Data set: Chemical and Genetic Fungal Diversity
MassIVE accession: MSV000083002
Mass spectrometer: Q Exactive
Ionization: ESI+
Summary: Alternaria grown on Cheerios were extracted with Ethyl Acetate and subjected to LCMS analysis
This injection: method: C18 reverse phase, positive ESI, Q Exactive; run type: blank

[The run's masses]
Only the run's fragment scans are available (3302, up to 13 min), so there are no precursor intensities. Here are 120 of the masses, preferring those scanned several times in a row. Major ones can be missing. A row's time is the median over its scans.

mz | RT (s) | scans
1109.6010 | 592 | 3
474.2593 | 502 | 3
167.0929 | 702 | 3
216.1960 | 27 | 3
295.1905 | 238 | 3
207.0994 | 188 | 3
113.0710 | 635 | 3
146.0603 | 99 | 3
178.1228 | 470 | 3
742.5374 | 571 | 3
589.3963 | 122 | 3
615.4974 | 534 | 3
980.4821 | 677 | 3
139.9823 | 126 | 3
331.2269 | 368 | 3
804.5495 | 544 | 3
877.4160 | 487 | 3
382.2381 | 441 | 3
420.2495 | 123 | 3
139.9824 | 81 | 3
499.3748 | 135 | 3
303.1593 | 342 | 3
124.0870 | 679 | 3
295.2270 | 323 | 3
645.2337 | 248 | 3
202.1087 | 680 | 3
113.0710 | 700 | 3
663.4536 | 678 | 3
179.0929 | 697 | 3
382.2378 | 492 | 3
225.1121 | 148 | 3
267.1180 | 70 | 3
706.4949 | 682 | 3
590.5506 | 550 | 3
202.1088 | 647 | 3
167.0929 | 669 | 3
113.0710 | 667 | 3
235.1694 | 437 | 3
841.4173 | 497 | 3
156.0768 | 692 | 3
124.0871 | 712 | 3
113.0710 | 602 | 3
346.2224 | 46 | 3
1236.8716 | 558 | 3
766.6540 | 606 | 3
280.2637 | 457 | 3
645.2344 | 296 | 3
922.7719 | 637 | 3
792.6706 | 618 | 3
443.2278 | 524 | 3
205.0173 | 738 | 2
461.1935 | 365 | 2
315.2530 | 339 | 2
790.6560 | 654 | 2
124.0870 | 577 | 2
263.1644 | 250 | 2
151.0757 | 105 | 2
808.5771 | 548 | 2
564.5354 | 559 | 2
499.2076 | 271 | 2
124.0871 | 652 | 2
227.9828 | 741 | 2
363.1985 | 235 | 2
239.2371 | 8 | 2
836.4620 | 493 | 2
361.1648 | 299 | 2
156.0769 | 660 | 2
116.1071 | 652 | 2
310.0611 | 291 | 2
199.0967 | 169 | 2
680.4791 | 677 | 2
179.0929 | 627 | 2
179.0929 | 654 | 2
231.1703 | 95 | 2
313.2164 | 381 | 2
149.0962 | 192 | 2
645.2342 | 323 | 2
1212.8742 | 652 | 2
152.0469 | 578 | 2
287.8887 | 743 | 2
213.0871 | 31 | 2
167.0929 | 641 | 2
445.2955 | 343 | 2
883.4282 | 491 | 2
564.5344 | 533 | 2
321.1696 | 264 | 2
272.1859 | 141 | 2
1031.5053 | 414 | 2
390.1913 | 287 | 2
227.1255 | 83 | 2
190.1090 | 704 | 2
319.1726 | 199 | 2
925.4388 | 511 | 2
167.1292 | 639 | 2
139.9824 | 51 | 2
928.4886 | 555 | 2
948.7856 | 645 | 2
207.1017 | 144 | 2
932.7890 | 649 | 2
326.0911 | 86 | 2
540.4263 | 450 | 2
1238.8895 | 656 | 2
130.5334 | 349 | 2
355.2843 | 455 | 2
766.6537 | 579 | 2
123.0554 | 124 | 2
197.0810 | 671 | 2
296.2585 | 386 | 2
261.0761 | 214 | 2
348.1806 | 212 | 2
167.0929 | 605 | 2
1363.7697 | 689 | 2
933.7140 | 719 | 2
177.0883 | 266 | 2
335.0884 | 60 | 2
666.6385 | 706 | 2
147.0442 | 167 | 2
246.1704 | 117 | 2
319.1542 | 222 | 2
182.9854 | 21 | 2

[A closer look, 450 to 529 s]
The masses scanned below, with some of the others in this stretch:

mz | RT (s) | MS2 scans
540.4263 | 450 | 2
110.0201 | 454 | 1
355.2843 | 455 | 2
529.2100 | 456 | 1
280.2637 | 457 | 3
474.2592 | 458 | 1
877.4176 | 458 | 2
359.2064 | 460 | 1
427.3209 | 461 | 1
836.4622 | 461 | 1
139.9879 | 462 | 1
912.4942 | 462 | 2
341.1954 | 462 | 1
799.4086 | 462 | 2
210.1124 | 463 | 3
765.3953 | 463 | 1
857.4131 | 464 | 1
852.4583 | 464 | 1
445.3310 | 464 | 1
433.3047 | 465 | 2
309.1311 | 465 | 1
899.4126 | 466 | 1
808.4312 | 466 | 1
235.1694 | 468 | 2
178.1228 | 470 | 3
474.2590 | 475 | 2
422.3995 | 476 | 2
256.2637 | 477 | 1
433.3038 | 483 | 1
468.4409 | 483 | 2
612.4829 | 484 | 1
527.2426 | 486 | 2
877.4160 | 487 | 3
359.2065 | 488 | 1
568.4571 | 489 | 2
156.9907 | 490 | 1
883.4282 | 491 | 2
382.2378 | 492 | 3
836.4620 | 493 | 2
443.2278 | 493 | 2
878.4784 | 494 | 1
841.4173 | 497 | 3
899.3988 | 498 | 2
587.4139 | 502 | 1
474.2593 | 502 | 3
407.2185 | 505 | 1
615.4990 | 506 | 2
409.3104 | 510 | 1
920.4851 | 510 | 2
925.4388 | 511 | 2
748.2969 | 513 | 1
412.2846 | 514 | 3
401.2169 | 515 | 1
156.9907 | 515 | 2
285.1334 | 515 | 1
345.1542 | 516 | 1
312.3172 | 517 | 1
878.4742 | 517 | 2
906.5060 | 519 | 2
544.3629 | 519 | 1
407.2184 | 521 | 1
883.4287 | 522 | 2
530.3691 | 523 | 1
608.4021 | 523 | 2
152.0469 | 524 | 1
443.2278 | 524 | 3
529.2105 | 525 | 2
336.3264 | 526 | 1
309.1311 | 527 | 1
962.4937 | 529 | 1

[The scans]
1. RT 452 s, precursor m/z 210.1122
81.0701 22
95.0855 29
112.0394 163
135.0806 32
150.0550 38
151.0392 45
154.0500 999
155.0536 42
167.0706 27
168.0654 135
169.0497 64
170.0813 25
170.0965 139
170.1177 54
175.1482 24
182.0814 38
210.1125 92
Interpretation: C11H16NO3+; most likely C11H15NO3 as [M+H]+. No structure assigned. Estimated probability 0.86.
Assigned peaks:
- 210.1125 = precursor
- 168.0654 = C8H10NO3+ (C3H6 lost)
- 154.0500 = C7H8NO3+ (C4H8 lost)
- 151.0392 = C8H7O3+ (C3H9N lost)
- 112.0394 = C5H6NO2+ (C6H10O lost)

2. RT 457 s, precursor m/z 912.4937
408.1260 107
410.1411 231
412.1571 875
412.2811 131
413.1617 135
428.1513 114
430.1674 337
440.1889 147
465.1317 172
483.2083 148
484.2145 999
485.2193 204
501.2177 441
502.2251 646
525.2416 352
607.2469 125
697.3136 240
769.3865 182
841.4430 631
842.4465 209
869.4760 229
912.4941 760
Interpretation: No annotation.

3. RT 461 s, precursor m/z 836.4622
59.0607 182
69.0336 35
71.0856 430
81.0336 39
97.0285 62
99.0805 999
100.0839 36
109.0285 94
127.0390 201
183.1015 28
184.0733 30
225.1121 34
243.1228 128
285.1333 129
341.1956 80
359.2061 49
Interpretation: By mass alone: 127.0390 C6H7O3+, 109.0285 C6H5O2+, 99.0805 C6H11O+, 97.0285 C5H5O2+, 71.0856 C5H11+, 59.0607 C2H7N2+.

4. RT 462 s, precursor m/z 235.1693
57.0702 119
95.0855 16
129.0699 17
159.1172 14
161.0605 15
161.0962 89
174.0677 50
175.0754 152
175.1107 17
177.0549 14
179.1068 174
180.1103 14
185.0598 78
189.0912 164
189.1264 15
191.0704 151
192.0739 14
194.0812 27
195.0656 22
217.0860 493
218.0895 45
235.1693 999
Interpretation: C15H23O2+; most likely C15H22O2 as [M+H]+. No structure assigned.

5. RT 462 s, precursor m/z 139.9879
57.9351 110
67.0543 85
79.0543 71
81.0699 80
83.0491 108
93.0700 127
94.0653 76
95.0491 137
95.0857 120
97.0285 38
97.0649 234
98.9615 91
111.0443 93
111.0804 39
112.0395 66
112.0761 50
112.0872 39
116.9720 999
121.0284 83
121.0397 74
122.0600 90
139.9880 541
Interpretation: Unknown.

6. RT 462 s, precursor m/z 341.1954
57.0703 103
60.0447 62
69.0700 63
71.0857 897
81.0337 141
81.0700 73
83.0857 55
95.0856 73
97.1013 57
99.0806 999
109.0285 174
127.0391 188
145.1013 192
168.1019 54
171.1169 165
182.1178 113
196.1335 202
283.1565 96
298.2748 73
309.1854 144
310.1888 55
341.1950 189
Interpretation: Tentative composition C18H29O6+. This ion alone may not settle the call. Estimated probability 0.56.
Assigned peaks:
- 341.1950 = precursor
- 171.1169 = C13H15+
- 145.1013 = C11H13+ (C7H16O6 lost)
- 127.0391 = C6H7O3+
- 109.0285 = C6H5O2+
- 99.0806 = C6H11O+
- 97.1013 = C7H13+
- 95.0856 = C7H11+
- 83.0857 = C6H11+
- 81.0700 = C6H9+
- 81.0337 = C5H5O+
- 71.0857 = C5H11+
- 69.0700 = C5H9+
- 57.0703 = C4H9+

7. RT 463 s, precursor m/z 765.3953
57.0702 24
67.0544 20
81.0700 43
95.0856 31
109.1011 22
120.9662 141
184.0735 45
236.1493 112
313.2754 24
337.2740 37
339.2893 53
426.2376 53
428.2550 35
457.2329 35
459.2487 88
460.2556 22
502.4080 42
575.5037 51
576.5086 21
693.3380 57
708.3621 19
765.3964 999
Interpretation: By mass alone: 109.1011 C8H13+, 95.0856 C7H11+, 81.0700 C6H9+, 67.0544 C5H7+, 57.0702 C4H9+.

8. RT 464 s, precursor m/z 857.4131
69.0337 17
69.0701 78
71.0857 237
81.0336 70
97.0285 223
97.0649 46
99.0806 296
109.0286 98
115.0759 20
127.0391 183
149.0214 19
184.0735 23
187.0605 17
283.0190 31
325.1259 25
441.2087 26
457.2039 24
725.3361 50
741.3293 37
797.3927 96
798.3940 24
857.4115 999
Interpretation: Precursor loses C2H4O2 to 797.3927. By mass alone: 127.0391 C6H7O3+, 115.0759 C6H11O2+, 109.0286 C6H5O2+, 99.0806 C6H11O+, 97.0649 C6H9O+, 97.0285 C5H5O2+, 81.0336 C5H5O+, 71.0857 C5H11+, 69.0701 C5H9+, 69.0337 C4H5O+.

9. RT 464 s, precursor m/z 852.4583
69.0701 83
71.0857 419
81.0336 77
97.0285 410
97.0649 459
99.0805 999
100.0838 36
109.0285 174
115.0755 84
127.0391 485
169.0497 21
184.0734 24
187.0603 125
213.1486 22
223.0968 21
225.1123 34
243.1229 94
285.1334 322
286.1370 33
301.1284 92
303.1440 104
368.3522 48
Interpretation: By mass alone: 127.0391 C6H7O3+, 115.0755 C6H11O2+, 109.0285 C6H5O2+, 99.0805 C6H11O+, 97.0649 C6H9O+, 97.0285 C5H5O2+, 81.0336 C5H5O+, 71.0857 C5H11+, 69.0701 C5H9+.

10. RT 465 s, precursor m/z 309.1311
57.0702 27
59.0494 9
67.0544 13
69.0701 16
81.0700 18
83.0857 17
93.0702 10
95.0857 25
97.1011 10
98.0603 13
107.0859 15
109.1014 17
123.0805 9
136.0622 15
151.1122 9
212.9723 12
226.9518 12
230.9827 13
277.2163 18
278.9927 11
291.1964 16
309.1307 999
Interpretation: Tentative composition C14H22NaO6+. A better scan would help confirm this. Estimated probability 0.71.
Assigned peaks:
- 309.1307 = precursor
- 151.1122 = C10H15O+ (C4H7NaO5 lost)
- 123.0805 = C8H11O+ (C6H11NaO5 lost)
- 109.1014 = C8H13+
- 107.0859 = C8H11+
- 97.1011 = C7H13+
- 95.0857 = C7H11+
- 93.0702 = C7H9+
- 83.0857 = C6H11+
- 81.0700 = C6H9+
- 69.0701 = C5H9+
- 67.0544 = C5H7+
- 59.0494 = C3H7O+
- 57.0702 = C4H9+

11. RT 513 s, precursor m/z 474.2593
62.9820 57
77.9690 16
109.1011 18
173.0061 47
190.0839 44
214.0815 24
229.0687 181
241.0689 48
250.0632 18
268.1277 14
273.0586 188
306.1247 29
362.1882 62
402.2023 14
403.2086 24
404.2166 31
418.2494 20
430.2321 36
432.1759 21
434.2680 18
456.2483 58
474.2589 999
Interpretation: Tentative composition C21H42NNaO7P+. This spectrum alone may not be enough to confirm it.

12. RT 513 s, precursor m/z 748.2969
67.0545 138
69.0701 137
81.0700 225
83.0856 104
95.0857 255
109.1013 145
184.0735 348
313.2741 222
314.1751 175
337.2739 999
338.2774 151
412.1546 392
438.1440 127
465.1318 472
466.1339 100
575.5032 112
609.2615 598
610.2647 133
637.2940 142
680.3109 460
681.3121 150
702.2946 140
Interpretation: By mass alone: 109.1013 C8H13+, 95.0857 C7H11+, 83.0856 C6H11+, 81.0700 C6H9+, 69.0701 C5H9+, 67.0545 C5H7+.

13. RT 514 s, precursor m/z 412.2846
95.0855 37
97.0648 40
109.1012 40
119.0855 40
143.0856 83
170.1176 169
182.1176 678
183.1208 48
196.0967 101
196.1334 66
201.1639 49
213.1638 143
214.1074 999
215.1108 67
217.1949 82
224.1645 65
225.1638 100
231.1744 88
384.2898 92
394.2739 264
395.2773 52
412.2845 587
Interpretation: The ion is C26H38NO3+. Estimated probability 0.99. Class: Prenol lipids.
Assigned peaks:
- 412.2845 = precursor
- 394.2739 = C26H36NO2+ (H2O lost)
- 384.2898 = C25H38NO2+ (CO lost)
- 231.1744 = C16H23O+ (C10H15NO2 lost)
- 225.1638 = C17H21+ (C9H17NO3 lost)
- 224.1645 = C13H22NO2+ (C13H16O lost)
- 217.1949 = C16H25+ (C10H13NO3 lost)
- 213.1638 = C16H21+ (C10H17NO3 lost)
- 201.1639 = C15H21+
- 196.1334 = C11H18NO2+
- 196.0967 = C10H14NO3+
- 182.1176 = C10H16NO2+
- 170.1176 = C9H16NO2+
- 143.0856 = C11H11+
- 119.0855 = C9H11+
- 109.1012 = C8H13+

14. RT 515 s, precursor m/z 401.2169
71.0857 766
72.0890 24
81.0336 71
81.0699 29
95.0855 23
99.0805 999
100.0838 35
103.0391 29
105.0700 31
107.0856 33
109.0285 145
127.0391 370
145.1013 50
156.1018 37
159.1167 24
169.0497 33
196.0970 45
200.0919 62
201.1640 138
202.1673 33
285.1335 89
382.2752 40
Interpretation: C20H33O8+; most likely C20H32O8 as [M+H]+. No structure assigned. Estimated probability 0.74.
Assigned peaks:
- 285.1335 = C14H21O6+ (C6H12O2 lost)
- 201.1640 = C15H21+
- 145.1013 = C11H13+
- 127.0391 = C6H7O3+
- 109.0285 = C6H5O2+
- 99.0805 = C6H11O+
- 81.0336 = C5H5O+
- 71.0857 = C5H11+

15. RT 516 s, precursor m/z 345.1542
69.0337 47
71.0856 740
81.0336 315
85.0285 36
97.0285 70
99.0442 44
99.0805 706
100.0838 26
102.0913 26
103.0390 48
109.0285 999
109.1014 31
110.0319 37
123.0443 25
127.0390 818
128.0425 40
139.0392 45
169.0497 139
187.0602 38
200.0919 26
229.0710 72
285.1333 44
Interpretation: Tentative composition C16H25O8+. Estimated probability 0.88.
Assigned peaks:
- 285.1333 = C14H21O6+ (C2H4O2 lost)
- 229.0710 = C10H13O6+ (C6H12O2 lost)
- 169.0497 = C8H9O4+ (C8H16O4 lost)
- 139.0392 = C7H7O3+
- 127.0390 = C6H7O3+
- 109.0285 = C6H5O2+
- 103.0390 = C4H7O3+
- 99.0805 = C6H11O+
- 99.0442 = C5H7O2+
- 97.0285 = C5H5O2+
- 81.0336 = C5H5O+
- 71.0856 = C5H11+
- 69.0337 = C4H5O+

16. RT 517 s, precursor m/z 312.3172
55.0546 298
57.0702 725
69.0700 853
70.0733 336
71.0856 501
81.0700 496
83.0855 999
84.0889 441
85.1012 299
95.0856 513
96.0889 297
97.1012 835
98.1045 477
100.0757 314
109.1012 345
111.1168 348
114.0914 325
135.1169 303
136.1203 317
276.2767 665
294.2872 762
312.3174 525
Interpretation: By mass alone: 111.1168 C8H15+, 109.1012 C8H13+, 100.0757 C5H10NO+, 97.1012 C7H13+, 95.0856 C7H11+, 85.1012 C6H13+, 83.0855 C6H11+, 81.0700 C6H9+, 71.0856 C5H11+, 69.0700 C5H9+, 57.0702 C4H9+, 55.0546 C4H7+.

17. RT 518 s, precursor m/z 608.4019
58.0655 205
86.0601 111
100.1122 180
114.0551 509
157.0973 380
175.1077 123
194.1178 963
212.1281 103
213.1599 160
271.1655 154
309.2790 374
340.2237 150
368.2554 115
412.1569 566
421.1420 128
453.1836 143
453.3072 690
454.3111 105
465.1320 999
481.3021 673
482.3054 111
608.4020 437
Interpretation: C31H54N5O7+; most likely C31H53N5O7 as [M+H]+. No structure assigned. Estimated probability 1.00. Class: Peptidomimetics.
Assigned peaks:
- 608.4020 = precursor
- 481.3021 = C24H41N4O6+ (C7H13NO lost)
- 453.3072 = C23H41N4O5+ (C8H13NO2 lost)
- 368.2554 = C19H34N3O4+
- 340.2237 = C17H30N3O4+
- 309.2790 = C20H37O2+
- 271.1655 = C13H23N2O4+
- 213.1599 = C11H21N2O2+
- 212.1281 = C11H18NO3+
- 194.1178 = C11H16NO2+
- 175.1077 = C7H15N2O3+
- 157.0973 = C7H13N2O2+
- 114.0551 = C5H8NO2+
- 100.1122 = C6H14N+
- 86.0601 = C4H8NO+
- 58.0655 = C3H8N+
Ranked candidates for C31H53N5O7 [M+H]+:
- CCC(C)C1NC(=O)C2CCCN2C(=O)C(C(C)CC)OC(=O)CCNC(=O)C(C)N(C)C(=O)C(C(C)CC)N(C)C1=O 0.10
- CCC(C)C1N=C(O)C2CCCN2C(=O)C(CC(C)C)OC(=O)CCN=C(O)C(C)N(C)C(=O)C(C(C)CC)N(C)C1=O 0.05
- none of these 0.85

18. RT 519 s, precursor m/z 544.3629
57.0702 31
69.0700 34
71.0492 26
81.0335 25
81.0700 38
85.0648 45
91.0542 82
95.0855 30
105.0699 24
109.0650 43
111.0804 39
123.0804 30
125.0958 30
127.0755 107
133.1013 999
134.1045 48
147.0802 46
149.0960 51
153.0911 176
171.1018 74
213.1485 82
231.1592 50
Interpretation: Tentative composition C32H50NO6+. Estimated probability 0.69.
Assigned peaks:
- 231.1592 = C12H23O4+
- 213.1485 = C12H21O3+
- 171.1018 = C9H15O3+
- 153.0911 = C9H13O2+
- 149.0960 = C10H13O+
- 147.0802 = C10H11O+
- 133.1013 = C10H13+
- 127.0755 = C7H11O2+
- 109.0650 = C7H9O+
- 91.0542 = C7H7+
- 85.0648 = C5H9O+

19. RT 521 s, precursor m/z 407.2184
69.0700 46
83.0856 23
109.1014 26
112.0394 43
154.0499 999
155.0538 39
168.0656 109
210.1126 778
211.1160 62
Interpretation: By mass alone: 168.0656 C8H10NO3+, 154.0499 C7H8NO3+. Formula candidates: C21H31N2O6+, score 0.39.

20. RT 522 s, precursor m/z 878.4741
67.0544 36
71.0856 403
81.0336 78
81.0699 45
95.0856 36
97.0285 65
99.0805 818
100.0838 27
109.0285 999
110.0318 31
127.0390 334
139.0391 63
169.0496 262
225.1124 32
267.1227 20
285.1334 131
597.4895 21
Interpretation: C42H72NO18+; most likely C42H68O18 as [M+NH4]+. No structure assigned. Estimated probability 0.83.
Assigned peaks:
- 285.1334 = C14H21O6+
- 169.0496 = C8H9O4+
- 139.0391 = C7H7O3+
- 127.0390 = C6H7O3+
- 109.0285 = C6H5O2+
- 99.0805 = C6H11O+
- 97.0285 = C5H5O2+
- 81.0699 = C6H9+
- 81.0336 = C5H5O+
- 71.0856 = C5H11+

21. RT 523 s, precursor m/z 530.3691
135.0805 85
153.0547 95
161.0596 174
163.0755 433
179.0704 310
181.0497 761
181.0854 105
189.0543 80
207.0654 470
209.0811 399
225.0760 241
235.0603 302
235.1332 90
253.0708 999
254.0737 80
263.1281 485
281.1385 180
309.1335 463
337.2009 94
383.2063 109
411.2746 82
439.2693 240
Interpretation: C28H52NO8+; most likely C28H48O8 as [M+NH4]+. No structure assigned. Estimated probability 0.87.
Assigned peaks:
- 411.2746 = C23H39O6+ (C5H13NO2 lost)
- 281.1385 = C15H21O5+
- 263.1281 = C15H19O4+
- 253.0708 = C12H13O6+
- 235.1332 = C14H19O3+
- 235.0603 = C12H11O5+
- 225.0760 = C11H13O5+
- 209.0811 = C11H13O4+
- 207.0654 = C11H11O4+
- 189.0543 = C11H9O3+
- 181.0854 = C10H13O3+
- 181.0497 = C9H9O4+
- 179.0704 = C10H11O3+
- 163.0755 = C10H11O2+
- 161.0596 = C10H9O2+
- 153.0547 = C8H9O3+
- 135.0805 = C9H11O+

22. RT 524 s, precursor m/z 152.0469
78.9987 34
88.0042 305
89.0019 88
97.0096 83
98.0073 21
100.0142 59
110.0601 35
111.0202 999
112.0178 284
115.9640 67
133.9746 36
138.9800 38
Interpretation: Tentative composition C6H11KNO+. This ion alone may not settle the call. Estimated probability 0.64.
Assigned peaks:
- 111.0202 = C4H8KO+ (C2H3N lost)

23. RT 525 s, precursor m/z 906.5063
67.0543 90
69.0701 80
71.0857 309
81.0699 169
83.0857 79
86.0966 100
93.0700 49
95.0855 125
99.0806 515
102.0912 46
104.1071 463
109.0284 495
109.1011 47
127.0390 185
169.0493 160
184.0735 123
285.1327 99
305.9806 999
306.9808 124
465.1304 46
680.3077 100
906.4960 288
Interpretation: Tentative composition C44H76NO18+. A better scan would help confirm this. Estimated probability 0.76.
Assigned peaks:
- 906.4960 = precursor
- 306.9808 = C8H5NO12+•
- 285.1327 = C14H21O6+
- 169.0493 = C8H9O4+
- 127.0390 = C6H7O3+
- 109.1011 = C8H13+
- 109.0284 = C6H5O2+
- 99.0806 = C6H11O+
- 95.0855 = C7H11+
- 93.0700 = C7H9+
- 83.0857 = C6H11+
- 81.0699 = C6H9+
- 71.0857 = C5H11+
- 69.0701 = C5H9+
- 67.0543 = C5H7+

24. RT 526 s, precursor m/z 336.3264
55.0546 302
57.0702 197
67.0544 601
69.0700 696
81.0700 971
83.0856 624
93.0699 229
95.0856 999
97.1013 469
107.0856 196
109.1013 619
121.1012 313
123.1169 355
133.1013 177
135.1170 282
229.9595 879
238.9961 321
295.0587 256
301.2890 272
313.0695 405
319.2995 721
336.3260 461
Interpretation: A weak lead: FA 22:2 amide, C22H41NO, [M+H]+. Estimated probability 0.90.
Assigned peaks:
- 336.3260 = precursor
- 319.2995 = C22H39O+ (NH3 lost)
- 301.2890 = C22H37+ (H2O + NH3 lost)
- 135.1170 = C10H15+
- 133.1013 = C10H13+
- 123.1169 = C9H15+
- 121.1012 = C9H13+
- 109.1013 = C8H13+
- 107.0856 = C8H11+
- 97.1013 = C7H13+
- 95.0856 = C7H11+
- 93.0699 = C7H9+
- 83.0856 = C6H11+
- 81.0700 = C6H9+
- 69.0700 = C5H9+
- 67.0544 = C5H7+
- 57.0702 = C4H9+
- 55.0546 = C4H7+

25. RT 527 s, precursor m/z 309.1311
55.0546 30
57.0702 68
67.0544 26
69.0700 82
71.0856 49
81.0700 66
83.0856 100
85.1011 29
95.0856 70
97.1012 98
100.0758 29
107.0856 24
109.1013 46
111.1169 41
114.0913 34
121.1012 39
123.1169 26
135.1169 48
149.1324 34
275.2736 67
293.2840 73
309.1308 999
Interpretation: Tentative composition C14H22NaO6+. A better scan would help confirm this. Estimated probability 0.73.
Assigned peaks:
- 309.1308 = precursor
- 149.1324 = C11H17+ (C3H5NaO6 lost)
- 135.1169 = C10H15+ (C4H7NaO6 lost)
- 123.1169 = C9H15+ (C5H7NaO6 lost)
- 121.1012 = C9H13+ (C5H9NaO6 lost)
- 111.1169 = C8H15+ (C6H7NaO6 lost)
- 109.1013 = C8H13+
- 107.0856 = C8H11+
- 97.1012 = C7H13+
- 95.0856 = C7H11+
- 85.1011 = C6H13+
- 83.0856 = C6H11+
- 81.0700 = C6H9+
- 71.0856 = C5H11+
- 69.0700 = C5H9+
- 67.0544 = C5H7+
- 57.0702 = C4H9+
- 55.0546 = C4H7+

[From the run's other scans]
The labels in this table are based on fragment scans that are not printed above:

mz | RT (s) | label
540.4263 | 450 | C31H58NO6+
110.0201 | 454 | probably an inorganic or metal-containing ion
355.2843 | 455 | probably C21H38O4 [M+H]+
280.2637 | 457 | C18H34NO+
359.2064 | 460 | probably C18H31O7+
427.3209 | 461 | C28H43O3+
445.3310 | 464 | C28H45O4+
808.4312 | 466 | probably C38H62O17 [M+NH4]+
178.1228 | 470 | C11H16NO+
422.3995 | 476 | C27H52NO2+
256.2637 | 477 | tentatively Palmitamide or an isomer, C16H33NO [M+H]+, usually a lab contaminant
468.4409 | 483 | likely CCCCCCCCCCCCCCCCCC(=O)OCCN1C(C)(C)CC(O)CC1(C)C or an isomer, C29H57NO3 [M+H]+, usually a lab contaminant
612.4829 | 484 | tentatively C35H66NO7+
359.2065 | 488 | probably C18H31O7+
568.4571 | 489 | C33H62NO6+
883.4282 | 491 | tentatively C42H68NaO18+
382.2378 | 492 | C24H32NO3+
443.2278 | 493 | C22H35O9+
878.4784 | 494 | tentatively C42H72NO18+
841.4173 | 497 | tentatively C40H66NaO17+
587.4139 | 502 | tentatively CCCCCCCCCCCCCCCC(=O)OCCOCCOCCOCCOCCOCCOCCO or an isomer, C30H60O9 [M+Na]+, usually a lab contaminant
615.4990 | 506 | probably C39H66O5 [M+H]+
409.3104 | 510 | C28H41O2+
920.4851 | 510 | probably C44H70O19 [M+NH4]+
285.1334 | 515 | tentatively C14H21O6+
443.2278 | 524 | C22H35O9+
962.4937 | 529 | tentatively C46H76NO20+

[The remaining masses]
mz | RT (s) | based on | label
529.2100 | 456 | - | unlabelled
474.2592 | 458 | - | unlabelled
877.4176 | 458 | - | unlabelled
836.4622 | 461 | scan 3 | unlabelled
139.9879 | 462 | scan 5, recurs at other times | unlabelled (perhaps background, or a peak's tail)
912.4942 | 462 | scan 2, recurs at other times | unlabelled (perhaps background, or a peak's tail)
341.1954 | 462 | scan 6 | tentatively C18H29O6+
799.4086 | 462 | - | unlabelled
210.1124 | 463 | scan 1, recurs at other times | probably C11H15NO3 [M+H]+ (perhaps background, or a peak's tail)
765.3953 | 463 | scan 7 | unlabelled
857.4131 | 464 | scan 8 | unlabelled
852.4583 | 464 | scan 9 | unlabelled
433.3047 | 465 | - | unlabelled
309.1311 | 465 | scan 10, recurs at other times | tentatively C14H22NaO6+ (perhaps background, or a peak's tail)
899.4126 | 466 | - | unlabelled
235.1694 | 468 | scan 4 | probably C15H22O2 [M+H]+
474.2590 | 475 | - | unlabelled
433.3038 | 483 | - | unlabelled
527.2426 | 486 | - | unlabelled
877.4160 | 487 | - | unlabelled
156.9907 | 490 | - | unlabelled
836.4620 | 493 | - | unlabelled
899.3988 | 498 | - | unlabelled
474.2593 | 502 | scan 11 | tentatively C21H42NNaO7P+
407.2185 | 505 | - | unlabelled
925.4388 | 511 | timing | probably [M+Na]+ of the molecule that gives 920.4851 (C44H70O19)
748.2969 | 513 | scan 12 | unlabelled
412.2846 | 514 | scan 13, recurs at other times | C26H38NO3+ (perhaps background, or a peak's tail)
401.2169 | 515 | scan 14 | probably C20H32O8 [M+H]+
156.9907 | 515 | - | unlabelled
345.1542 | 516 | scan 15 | tentatively C16H25O8+
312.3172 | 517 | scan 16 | unlabelled
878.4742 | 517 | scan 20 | probably C42H68O18 [M+NH4]+
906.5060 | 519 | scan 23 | tentatively C44H76NO18+
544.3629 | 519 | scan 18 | tentatively C32H50NO6+
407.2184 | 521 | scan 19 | unlabelled
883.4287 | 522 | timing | probably [M+Na]+ of the molecule that gives 878.4742 (C42H68O18)
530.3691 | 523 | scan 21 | probably C28H48O8 [M+NH4]+
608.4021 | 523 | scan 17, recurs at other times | probably C31H53N5O7 [M+H]+ (perhaps background, or a peak's tail)
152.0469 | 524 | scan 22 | tentatively C6H11KNO+
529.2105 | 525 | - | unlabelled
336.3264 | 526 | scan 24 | tentatively FA 22:2 amide, C22H41NO [M+H]+, usually a lab contaminant
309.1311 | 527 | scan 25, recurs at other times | tentatively C14H22NaO6+ (perhaps background, or a peak's tail)

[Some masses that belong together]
- At 510 s, 2 masses probably come from one molecule, C44H70O19: 920.4851 [M+NH4]+ and 925.4388 [M+Na]+.
- At 517 s, 2 masses probably come from one molecule, C42H68O18: 878.4742 [M+NH4]+ and 883.4287 [M+Na]+.